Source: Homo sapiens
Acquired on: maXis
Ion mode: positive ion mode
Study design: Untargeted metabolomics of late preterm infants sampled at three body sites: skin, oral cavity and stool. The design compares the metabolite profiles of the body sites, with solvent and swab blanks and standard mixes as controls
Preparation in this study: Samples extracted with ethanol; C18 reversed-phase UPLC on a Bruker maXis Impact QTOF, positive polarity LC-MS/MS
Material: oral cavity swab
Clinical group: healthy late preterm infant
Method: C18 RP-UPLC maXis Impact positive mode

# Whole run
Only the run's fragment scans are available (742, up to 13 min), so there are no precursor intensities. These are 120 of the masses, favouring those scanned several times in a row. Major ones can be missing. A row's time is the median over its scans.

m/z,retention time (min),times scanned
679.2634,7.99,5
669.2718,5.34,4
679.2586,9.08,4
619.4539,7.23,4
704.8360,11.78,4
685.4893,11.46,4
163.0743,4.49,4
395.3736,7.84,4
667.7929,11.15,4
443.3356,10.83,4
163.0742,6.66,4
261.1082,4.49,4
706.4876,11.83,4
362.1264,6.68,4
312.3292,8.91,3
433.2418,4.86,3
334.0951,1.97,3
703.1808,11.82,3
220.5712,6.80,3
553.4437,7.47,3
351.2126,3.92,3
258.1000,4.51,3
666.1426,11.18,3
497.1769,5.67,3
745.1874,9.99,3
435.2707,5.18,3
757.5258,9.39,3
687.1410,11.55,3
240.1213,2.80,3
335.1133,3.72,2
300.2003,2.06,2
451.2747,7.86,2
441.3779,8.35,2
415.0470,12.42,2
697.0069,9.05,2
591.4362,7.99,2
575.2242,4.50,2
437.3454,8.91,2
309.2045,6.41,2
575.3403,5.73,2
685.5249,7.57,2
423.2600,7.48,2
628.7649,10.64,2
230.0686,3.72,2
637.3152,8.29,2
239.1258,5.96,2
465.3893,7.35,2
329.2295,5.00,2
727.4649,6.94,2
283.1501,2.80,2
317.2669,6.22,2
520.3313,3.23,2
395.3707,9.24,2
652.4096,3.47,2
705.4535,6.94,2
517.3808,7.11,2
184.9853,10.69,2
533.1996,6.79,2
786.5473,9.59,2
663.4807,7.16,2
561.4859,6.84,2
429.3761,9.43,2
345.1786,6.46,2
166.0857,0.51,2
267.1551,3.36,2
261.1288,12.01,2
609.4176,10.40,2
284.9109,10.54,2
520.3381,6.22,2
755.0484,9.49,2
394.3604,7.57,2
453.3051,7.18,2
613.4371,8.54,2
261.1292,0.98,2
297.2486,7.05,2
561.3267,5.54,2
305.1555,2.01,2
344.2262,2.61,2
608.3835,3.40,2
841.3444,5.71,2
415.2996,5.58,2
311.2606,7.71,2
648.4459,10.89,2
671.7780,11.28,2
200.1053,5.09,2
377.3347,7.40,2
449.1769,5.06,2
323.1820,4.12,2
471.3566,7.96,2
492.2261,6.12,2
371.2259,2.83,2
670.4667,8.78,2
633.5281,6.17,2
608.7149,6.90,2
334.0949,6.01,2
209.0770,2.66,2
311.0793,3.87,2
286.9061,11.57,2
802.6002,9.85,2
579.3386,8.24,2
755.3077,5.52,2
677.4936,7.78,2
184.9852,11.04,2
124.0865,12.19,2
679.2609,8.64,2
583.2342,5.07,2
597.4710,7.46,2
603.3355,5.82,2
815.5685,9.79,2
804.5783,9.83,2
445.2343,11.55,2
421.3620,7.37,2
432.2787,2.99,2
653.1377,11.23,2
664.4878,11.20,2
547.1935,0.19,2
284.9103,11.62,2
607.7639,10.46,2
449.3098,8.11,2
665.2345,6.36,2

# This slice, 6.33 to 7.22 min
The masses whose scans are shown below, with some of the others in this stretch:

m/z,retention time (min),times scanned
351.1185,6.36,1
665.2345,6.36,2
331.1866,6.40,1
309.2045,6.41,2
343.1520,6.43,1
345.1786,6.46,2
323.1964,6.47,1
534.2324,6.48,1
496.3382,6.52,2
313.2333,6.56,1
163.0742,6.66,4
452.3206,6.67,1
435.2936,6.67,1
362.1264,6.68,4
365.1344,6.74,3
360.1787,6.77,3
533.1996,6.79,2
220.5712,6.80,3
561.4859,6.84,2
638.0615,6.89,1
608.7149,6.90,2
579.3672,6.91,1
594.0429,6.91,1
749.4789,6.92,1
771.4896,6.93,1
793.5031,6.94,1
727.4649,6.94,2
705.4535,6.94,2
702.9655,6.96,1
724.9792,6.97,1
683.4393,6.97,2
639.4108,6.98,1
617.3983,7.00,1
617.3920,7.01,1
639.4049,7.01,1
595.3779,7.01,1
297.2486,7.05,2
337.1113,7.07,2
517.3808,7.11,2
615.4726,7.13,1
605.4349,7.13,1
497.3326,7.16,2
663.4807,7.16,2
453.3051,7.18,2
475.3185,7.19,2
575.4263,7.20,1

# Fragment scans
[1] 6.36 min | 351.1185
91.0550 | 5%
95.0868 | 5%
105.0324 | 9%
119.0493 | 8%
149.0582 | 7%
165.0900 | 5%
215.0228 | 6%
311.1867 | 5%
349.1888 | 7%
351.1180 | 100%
Tentatively 2-(2-benzoyloxyethoxy)ethyl 4-methylbenzoate, Cc1ccc(C(=O)OCCOCCOC(=O)c2ccccc2)cc1 (C19H20O5, [M+Na]+). Likely class: Benzene and substituted derivatives. This ion alone may not settle the call.
Fragment ions: m/z 91.0550 C7H7+; m/z 95.0868 C7H11+; m/z 119.0493 C8H7O+; m/z 165.0900 C10H13O2+; m/z 351.1180 C19H20NaO5+ precursor

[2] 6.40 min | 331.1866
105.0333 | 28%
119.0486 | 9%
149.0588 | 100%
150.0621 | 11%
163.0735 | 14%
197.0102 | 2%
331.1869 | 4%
Tentatively 2-(2-heptoxyethoxy)ethyl benzoate, CCCCCCCOCCOCCOC(=O)c1ccccc1 (C18H28O4, [M+Na]+).
Ranked candidates for C18H28O4 [M+Na]+: 2-(2-heptoxyethoxy)ethyl benzoate, CCCCCCCOCCOCCOC(=O)c1ccccc1: 58%; other: 42%
Fragment ions: m/z 105.0333 C7H5O+; m/z 119.0486 C8H7O+; m/z 149.0588 C9H9O2+; m/z 331.1869 C18H28NaO4+ precursor

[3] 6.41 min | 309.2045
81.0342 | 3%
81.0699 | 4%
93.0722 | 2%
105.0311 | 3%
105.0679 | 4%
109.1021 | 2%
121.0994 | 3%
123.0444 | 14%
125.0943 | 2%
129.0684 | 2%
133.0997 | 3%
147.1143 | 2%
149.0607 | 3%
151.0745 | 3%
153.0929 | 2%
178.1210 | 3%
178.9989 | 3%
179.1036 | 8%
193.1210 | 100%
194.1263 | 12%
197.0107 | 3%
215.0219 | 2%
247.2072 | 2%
Comes out with scan 2, and together they fit one molecule, C18H28O4, as [M+Na]+ there and [M+H]+ here. The ion is then C18H29O4+.
Fragment ions: m/z 81.0699 C6H9+; m/z 123.0444 C7H7O2+; m/z 179.1036 C11H15O2+; m/z 193.1210 C12H17O2+

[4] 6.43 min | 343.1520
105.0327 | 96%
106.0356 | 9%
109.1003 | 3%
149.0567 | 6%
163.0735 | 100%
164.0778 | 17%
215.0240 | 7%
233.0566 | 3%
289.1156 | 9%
Tentatively Di(propylene glycol) dibenzoate, CC(COCC(C)OC(=O)c1ccccc1)OC(=O)c1ccccc1 (C20H22O5, [M+H]+). Likely class: Benzene and substituted derivatives.
Ranked candidates for C20H22O5 [M+H]+: Di(propylene glycol) dibenzoate, CC(COCC(C)OC(=O)c1ccccc1)OC(=O)c1ccccc1: 60%; 2-(2-benzoyloxypropoxy)propyl benzoate, CC(COC(=O)c1ccccc1)OCC(C)OC(=O)c1ccccc1: 11%; 3-(3-benzoyloxypropoxy)propyl benzoate, O=C(OCCCOCCCOC(=O)c1ccccc1)c1ccccc1: 10%; 2-(1-benzoyloxypropan-2-yloxy)propyl benzoate, CC(COC(=O)c1ccccc1)OC(C)COC(=O)c1ccccc1: 9%; other: 10%
Fragment ions: m/z 105.0327 C7H5O+; m/z 163.0735 C10H11O2+

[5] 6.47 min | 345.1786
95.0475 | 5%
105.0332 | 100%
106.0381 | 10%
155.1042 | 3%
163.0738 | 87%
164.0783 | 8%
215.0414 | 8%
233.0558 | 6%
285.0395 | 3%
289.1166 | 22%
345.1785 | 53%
C15H31NaO5P+; most likely C15H31O5P as [M+Na]+. No structure assigned. Likely class: Organic phosphonic acids and derivatives. This scan alone may not settle the call.
Ranked candidates for C15H31O5P [M+Na]+: butyl 3-dibutoxyphosphorylpropanoate, CCCCOC(=O)CCP(=O)(OCCCC)OCCCC: 33%; butyl 2-dibutoxyphosphorylpropanoate, CCCCOC(=O)C(C)P(=O)(OCCCC)OCCCC: 5%; other: 62%
Fragment ions: m/z 105.0332 C7H5O+; m/z 215.0414 C7H13NaO4P+; m/z 233.0558 C7H15NaO5P+; m/z 289.1166 C11H23NaO5P+ (C4H8 lost); m/z 345.1785 C15H31NaO5P+ precursor

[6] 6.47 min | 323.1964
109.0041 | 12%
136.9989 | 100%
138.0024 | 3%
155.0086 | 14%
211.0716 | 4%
Appears at about the same time as scan 5, and together they fit one molecule, C15H31O5P, as [M+Na]+ there and [M+H]+ here. Likely butyl 3-dibutoxyphosphorylpropanoate, CCCCOC(=O)CCP(=O)(OCCCC)OCCCC (C15H31O5P, [M+H]+).
Ranked candidates for C15H31O5P [M+H]+: butyl 3-dibutoxyphosphorylpropanoate, CCCCOC(=O)CCP(=O)(OCCCC)OCCCC: 72%; other: 28%
Fragment ions: m/z 109.0041 C2H6O3P+; m/z 136.9989 C3H6O4P+; m/z 155.0086 C3H8O5P+

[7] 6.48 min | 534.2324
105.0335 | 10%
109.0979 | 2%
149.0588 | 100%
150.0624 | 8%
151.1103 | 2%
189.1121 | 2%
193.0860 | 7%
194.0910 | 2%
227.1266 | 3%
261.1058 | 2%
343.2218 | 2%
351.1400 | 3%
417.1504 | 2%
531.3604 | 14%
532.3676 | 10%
C27H36NO10+; most likely C27H32O10 as [M+NH4]+. No structure assigned. Likely class: Benzene and substituted derivatives. This scan alone may not settle the call.
Ranked candidates for C27H32O10 [M+NH4]+: O=C(CCCC(=O)OCCOCCOC(=O)c1ccccc1)OCCOCCOC(=O)c1ccccc1 (in silico): 13%; CC(CC(=O)OCCOCCOC(=O)c1ccccc1)C(=O)OCCOCCOC(=O)c1ccccc1 (in silico): 3%; other: 84%
Fragment ions: m/z 105.0335 C7H5O+; m/z 149.0588 C9H9O2+; m/z 193.0860 C11H13O3+

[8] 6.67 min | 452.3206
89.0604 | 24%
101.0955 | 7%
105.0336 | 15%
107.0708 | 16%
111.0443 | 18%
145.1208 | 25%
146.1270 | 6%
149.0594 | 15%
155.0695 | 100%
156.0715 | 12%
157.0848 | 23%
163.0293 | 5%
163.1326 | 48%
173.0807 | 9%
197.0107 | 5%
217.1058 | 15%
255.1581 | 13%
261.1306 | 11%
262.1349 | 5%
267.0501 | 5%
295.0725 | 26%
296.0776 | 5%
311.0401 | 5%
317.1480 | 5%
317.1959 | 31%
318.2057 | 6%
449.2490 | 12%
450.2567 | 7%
Tentatively Bis[2-(2-butoxyethoxy)ethyl] hexandioate, CCCCOCCOCCOC(=O)CCCCC(=O)OCCOCCOCCCC (C22H42O8, [M+NH4]+).
Ranked candidates for C22H42O8 [M+NH4]+: Bis[2-(2-butoxyethoxy)ethyl] hexandioate, CCCCOCCOCCOC(=O)CCCCC(=O)OCCOCCOCCCC: 66%; bis[2-[2-(2-methylpropoxy)ethoxy]ethyl] hexanedioate, CC(C)COCCOCCOC(=O)CCCCC(=O)OCCOCCOCC(C)C: 5%; other: 29%
Fragment ions: m/z 89.0604 C4H9O2+; m/z 101.0955 C6H13O+; m/z 105.0336 C7H5O+; m/z 107.0708 C4H11O3+; m/z 111.0443 C6H7O2+; m/z 145.1208 C8H17O2+; m/z 149.0594 C9H9O2+; m/z 155.0695 C8H11O3+; m/z 157.0848 C8H13O3+; m/z 163.1326 C8H19O3+; m/z 173.0807 C8H13O4+; m/z 217.1058 C10H17O5+

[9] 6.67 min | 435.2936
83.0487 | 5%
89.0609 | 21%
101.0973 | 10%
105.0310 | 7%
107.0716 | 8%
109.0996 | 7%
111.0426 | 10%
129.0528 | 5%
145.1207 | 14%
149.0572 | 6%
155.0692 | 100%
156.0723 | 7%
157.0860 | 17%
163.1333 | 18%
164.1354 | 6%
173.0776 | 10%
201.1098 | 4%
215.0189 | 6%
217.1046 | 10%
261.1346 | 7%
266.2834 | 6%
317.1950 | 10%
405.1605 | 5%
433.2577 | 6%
Comes out with scan 8, and the two masses fit one molecule, C22H42O8, as [M+NH4]+ there and [M+H]+ here. Tentative: Bis[2-(2-butoxyethoxy)ethyl] hexandioate (C22H42O8, [M+H]+), CCCCOCCOCCOC(=O)CCCCC(=O)OCCOCCOCCCC, or a close isomer.
Fragment ions: m/z 83.0487 C5H7O+; m/z 89.0609 C4H9O2+; m/z 101.0973 C6H13O+; m/z 107.0716 C4H11O3+; m/z 111.0426 C6H7O2+; m/z 129.0528 C6H9O3+; m/z 145.1207 C8H17O2+; m/z 155.0692 C8H11O3+; m/z 157.0860 C8H13O3+; m/z 163.1333 C8H19O3+; m/z 201.1098 C10H17O4+; m/z 217.1046 C10H17O5+; m/z 261.1346 C12H21O6+; m/z 317.1950 C16H29O6+

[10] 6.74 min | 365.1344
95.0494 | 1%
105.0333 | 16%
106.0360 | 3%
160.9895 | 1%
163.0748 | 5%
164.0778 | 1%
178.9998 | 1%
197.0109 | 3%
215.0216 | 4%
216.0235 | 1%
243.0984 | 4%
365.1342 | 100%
Tentatively Di(propylene glycol) dibenzoate, CC(COCC(C)OC(=O)c1ccccc1)OC(=O)c1ccccc1 (C20H22O5, [M+Na]+). Likely class: Benzene and substituted derivatives.
Ranked candidates for C20H22O5 [M+Na]+: Di(propylene glycol) dibenzoate, CC(COCC(C)OC(=O)c1ccccc1)OC(=O)c1ccccc1: 55%; 2-(2-benzoyloxypropoxy)propyl benzoate, CC(COC(=O)c1ccccc1)OCC(C)OC(=O)c1ccccc1: 16%; 2-(1-benzoyloxypropan-2-yloxy)propyl benzoate, CC(COC(=O)c1ccccc1)OC(C)COC(=O)c1ccccc1: 7%; other: 22%
Fragment ions: m/z 95.0494 C6H7O+; m/z 105.0333 C7H5O+; m/z 163.0748 C10H11O2+; m/z 365.1342 C20H22NaO5+ precursor

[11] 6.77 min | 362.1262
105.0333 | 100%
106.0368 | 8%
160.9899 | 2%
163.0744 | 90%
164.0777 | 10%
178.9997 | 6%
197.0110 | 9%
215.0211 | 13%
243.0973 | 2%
Ranked ion formulas (unconfirmed): C17H21N3O4P+, score 0.08.

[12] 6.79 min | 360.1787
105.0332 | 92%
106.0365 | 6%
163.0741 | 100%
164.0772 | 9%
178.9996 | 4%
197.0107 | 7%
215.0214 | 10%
Tentatively Di(propylene glycol) dibenzoate, CC(COCC(C)OC(=O)c1ccccc1)OC(=O)c1ccccc1 (C20H22O5, [M+NH4]+). Likely class: Benzene and substituted derivatives.
Ranked candidates for C20H22O5 [M+NH4]+: Di(propylene glycol) dibenzoate, CC(COCC(C)OC(=O)c1ccccc1)OC(=O)c1ccccc1: 62%; 2-(2-benzoyloxypropoxy)propyl benzoate, CC(COC(=O)c1ccccc1)OCC(C)OC(=O)c1ccccc1: 14%; 2-(1-benzoyloxypropan-2-yloxy)propyl benzoate, CC(COC(=O)c1ccccc1)OC(C)COC(=O)c1ccccc1: 6%; 3-(3-benzoyloxypropoxy)propyl benzoate, O=C(OCCCOCCCOC(=O)c1ccccc1)c1ccccc1: 4%; other: 14%
Fragment ions: m/z 105.0332 C7H5O+; m/z 163.0741 C10H11O2+

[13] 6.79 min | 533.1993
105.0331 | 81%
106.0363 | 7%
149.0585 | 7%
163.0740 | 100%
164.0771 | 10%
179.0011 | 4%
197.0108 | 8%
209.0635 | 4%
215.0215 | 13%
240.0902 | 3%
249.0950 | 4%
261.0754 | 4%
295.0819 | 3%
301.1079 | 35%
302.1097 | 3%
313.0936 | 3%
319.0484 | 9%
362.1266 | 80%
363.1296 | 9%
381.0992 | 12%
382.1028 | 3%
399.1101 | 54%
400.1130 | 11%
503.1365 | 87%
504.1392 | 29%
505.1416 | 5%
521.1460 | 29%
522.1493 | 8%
Ion formula probably C26H26FN8O4+. This spectrum alone may not be enough to confirm it.
Ranked candidates for C26H25FN8O4 [M+H]+: C#CCN(Cc1cc2c(=O)[nH]c(C)nc2cc1C)c1ccc(C(=O)NC(CCc2nn[nH]n2)C(=O)O)c(F)c1: 43%; other: 57%

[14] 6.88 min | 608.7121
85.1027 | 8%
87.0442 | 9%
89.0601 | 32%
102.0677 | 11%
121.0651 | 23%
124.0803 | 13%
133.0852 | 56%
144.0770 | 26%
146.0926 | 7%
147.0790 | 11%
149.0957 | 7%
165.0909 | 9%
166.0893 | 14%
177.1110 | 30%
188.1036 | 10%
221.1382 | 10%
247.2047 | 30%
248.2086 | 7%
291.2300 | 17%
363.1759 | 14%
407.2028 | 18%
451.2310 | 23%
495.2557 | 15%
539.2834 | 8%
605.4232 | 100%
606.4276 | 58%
By mass alone: 89.0601 C4H9O2+, 87.0442 C4H7O2+. Commonly read as 89.0601 (polyethylene glycol unit), though other structures fit.

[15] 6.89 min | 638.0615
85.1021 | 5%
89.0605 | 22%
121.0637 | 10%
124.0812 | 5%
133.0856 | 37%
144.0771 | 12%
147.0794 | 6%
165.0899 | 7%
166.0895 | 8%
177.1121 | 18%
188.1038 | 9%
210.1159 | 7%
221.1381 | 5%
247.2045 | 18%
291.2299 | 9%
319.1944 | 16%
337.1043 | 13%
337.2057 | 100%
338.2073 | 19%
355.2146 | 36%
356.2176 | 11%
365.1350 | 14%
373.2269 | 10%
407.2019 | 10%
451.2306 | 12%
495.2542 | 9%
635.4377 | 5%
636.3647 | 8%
By mass alone: 89.0605 C4H9O2+, 85.1021 C6H13+. Commonly read as 89.0605 (polyethylene glycol unit), though other structures fit.

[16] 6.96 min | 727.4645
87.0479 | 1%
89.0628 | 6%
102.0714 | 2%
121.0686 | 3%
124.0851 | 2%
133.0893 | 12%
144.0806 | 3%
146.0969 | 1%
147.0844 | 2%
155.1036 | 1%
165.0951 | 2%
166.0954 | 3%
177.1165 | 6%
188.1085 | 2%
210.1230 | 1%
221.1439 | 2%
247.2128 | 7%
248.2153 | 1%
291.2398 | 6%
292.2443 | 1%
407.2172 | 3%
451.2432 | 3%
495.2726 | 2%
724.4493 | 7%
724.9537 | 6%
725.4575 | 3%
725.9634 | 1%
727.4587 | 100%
Ion formula probably C37H68NaO12+. This ion alone may not settle the call.

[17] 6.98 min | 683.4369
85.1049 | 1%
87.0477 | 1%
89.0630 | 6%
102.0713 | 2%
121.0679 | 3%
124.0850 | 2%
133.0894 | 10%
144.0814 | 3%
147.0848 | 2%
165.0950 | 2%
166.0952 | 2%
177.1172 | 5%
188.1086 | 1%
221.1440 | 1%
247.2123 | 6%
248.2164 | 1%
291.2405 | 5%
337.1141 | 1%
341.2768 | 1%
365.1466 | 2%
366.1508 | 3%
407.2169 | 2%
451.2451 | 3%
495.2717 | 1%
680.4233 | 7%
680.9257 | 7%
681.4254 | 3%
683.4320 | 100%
Ion formula probably C35H64NaO11+. This scan alone may not settle the call.

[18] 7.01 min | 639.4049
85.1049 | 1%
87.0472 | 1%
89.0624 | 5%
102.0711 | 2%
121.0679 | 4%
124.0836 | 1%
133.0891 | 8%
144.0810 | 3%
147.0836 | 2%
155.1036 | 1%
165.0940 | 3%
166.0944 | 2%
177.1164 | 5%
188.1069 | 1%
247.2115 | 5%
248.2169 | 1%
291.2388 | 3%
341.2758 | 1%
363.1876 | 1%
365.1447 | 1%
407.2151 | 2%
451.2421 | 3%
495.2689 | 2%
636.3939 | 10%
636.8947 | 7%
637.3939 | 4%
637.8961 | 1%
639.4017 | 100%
Ion formula probably C33H60NaO10+. This scan alone may not settle the call.

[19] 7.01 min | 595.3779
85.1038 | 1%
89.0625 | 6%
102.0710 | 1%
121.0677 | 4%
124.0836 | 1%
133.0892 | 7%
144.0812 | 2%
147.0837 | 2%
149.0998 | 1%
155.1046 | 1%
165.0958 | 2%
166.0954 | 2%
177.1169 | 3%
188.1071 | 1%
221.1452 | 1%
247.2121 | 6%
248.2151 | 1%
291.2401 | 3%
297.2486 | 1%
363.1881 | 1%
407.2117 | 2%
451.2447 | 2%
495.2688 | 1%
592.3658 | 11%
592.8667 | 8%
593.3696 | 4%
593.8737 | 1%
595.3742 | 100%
Ion formula probably C31H56NaO9+. This scan alone may not settle the call.

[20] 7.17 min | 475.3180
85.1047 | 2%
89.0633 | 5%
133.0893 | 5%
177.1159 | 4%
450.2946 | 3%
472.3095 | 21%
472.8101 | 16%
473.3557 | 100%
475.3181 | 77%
Ion formula probably C27H43N2O5+. This spectrum alone may not be enough to confirm it. Much of the strong signal is not assigned to this ion.

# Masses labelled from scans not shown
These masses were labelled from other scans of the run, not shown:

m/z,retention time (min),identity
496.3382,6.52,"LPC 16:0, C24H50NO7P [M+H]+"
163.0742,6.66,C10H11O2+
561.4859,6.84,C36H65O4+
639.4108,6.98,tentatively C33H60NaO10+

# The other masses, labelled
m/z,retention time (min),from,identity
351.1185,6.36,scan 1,"tentatively 2-(2-benzoyloxyethoxy)ethyl 4-methylbenzoate, C19H20O5 [M+Na]+, usually a lab contaminant"
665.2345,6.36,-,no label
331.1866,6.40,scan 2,"tentatively 2-(2-heptoxyethoxy)ethyl benzoate, C18H28O4 [M+Na]+, usually a lab contaminant"
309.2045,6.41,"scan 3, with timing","probably [M+H]+ of the molecule that gives 331.1866 (tentatively 2-(2-heptoxyethoxy)ethyl benzoate), usually a lab contaminant"
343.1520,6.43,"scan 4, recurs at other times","tentatively Di(propylene glycol) dibenzoate, C20H22O5 [M+H]+, usually a lab contaminant (perhaps background, or a peak's tail)"
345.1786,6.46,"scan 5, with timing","probably [M+Na]+ of the molecule that gives 323.1964 (likely butyl 3-dibutoxyphosphorylpropanoate), usually a lab contaminant"
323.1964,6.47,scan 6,"likely butyl 3-dibutoxyphosphorylpropanoate, C15H31O5P [M+H]+, usually a lab contaminant"
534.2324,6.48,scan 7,probably C27H32O10 [M+NH4]+
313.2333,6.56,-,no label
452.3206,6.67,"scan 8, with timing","probably [M+NH4]+ of the molecule that gives 435.2936 (tentatively Bis[2-(2-butoxyethoxy)ethyl] hexandioate or an isomer), usually a lab contaminant"
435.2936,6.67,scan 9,"tentatively Bis[2-(2-butoxyethoxy)ethyl] hexandioate or an isomer, C22H42O8 [M+H]+, usually a lab contaminant"
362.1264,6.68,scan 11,no label
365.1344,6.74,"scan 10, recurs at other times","tentatively Di(propylene glycol) dibenzoate, C20H22O5 [M+Na]+, usually a lab contaminant (perhaps background, or a peak's tail)"
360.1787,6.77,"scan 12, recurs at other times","tentatively Di(propylene glycol) dibenzoate, C20H22O5 [M+NH4]+, usually a lab contaminant (perhaps background, or a peak's tail)"
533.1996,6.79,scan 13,tentatively C26H26FN8O4+
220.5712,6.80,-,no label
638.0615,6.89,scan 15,no label
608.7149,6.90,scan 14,no label
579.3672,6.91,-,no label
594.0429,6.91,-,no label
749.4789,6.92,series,"probably a PEG-type polymer or detergent, in a series 44.026 Da apart in neutral mass"
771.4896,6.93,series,"probably a PEG-type polymer or detergent, in a series 44.026 Da apart in neutral mass"
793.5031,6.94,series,"probably a PEG-type polymer or detergent, in a series 44.026 Da apart in neutral mass"
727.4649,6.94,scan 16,"tentatively C37H68NaO12+, in a PEG-type series, so probably a contaminant"
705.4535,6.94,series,"probably a PEG-type polymer or detergent, in a series 44.026 Da apart in neutral mass"
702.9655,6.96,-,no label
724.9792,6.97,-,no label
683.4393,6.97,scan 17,"tentatively C35H64NaO11+, in a PEG-type series, so probably a contaminant"
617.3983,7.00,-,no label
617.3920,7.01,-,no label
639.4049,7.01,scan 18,tentatively C33H60NaO10+
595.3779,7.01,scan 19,tentatively C31H56NaO9+
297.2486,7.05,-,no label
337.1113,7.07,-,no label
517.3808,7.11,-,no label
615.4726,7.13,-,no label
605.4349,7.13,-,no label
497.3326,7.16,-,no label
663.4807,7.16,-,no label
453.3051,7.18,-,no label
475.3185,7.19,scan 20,tentatively C27H43N2O5+ (the spectrum may be mixed)
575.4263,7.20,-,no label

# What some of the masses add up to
- At 6.40 min, 2 masses probably come from one molecule, tentatively 2-(2-heptoxyethoxy)ethyl benzoate (C18H28O4), usually a lab contaminant: 331.1866 [M+Na]+ and 309.2045 [M+H]+.
- At 6.47 min, 2 masses probably come from one molecule, likely butyl 3-dibutoxyphosphorylpropanoate (C15H31O5P), usually a lab contaminant: 323.1964 [M+H]+ and 345.1786 [M+Na]+.
- At 6.67 min, 2 masses probably come from one molecule, tentatively Bis[2-(2-butoxyethoxy)ethyl] hexandioate or an isomer (C22H42O8), usually a lab contaminant: 435.2936 [M+H]+ and 452.3206 [M+NH4]+.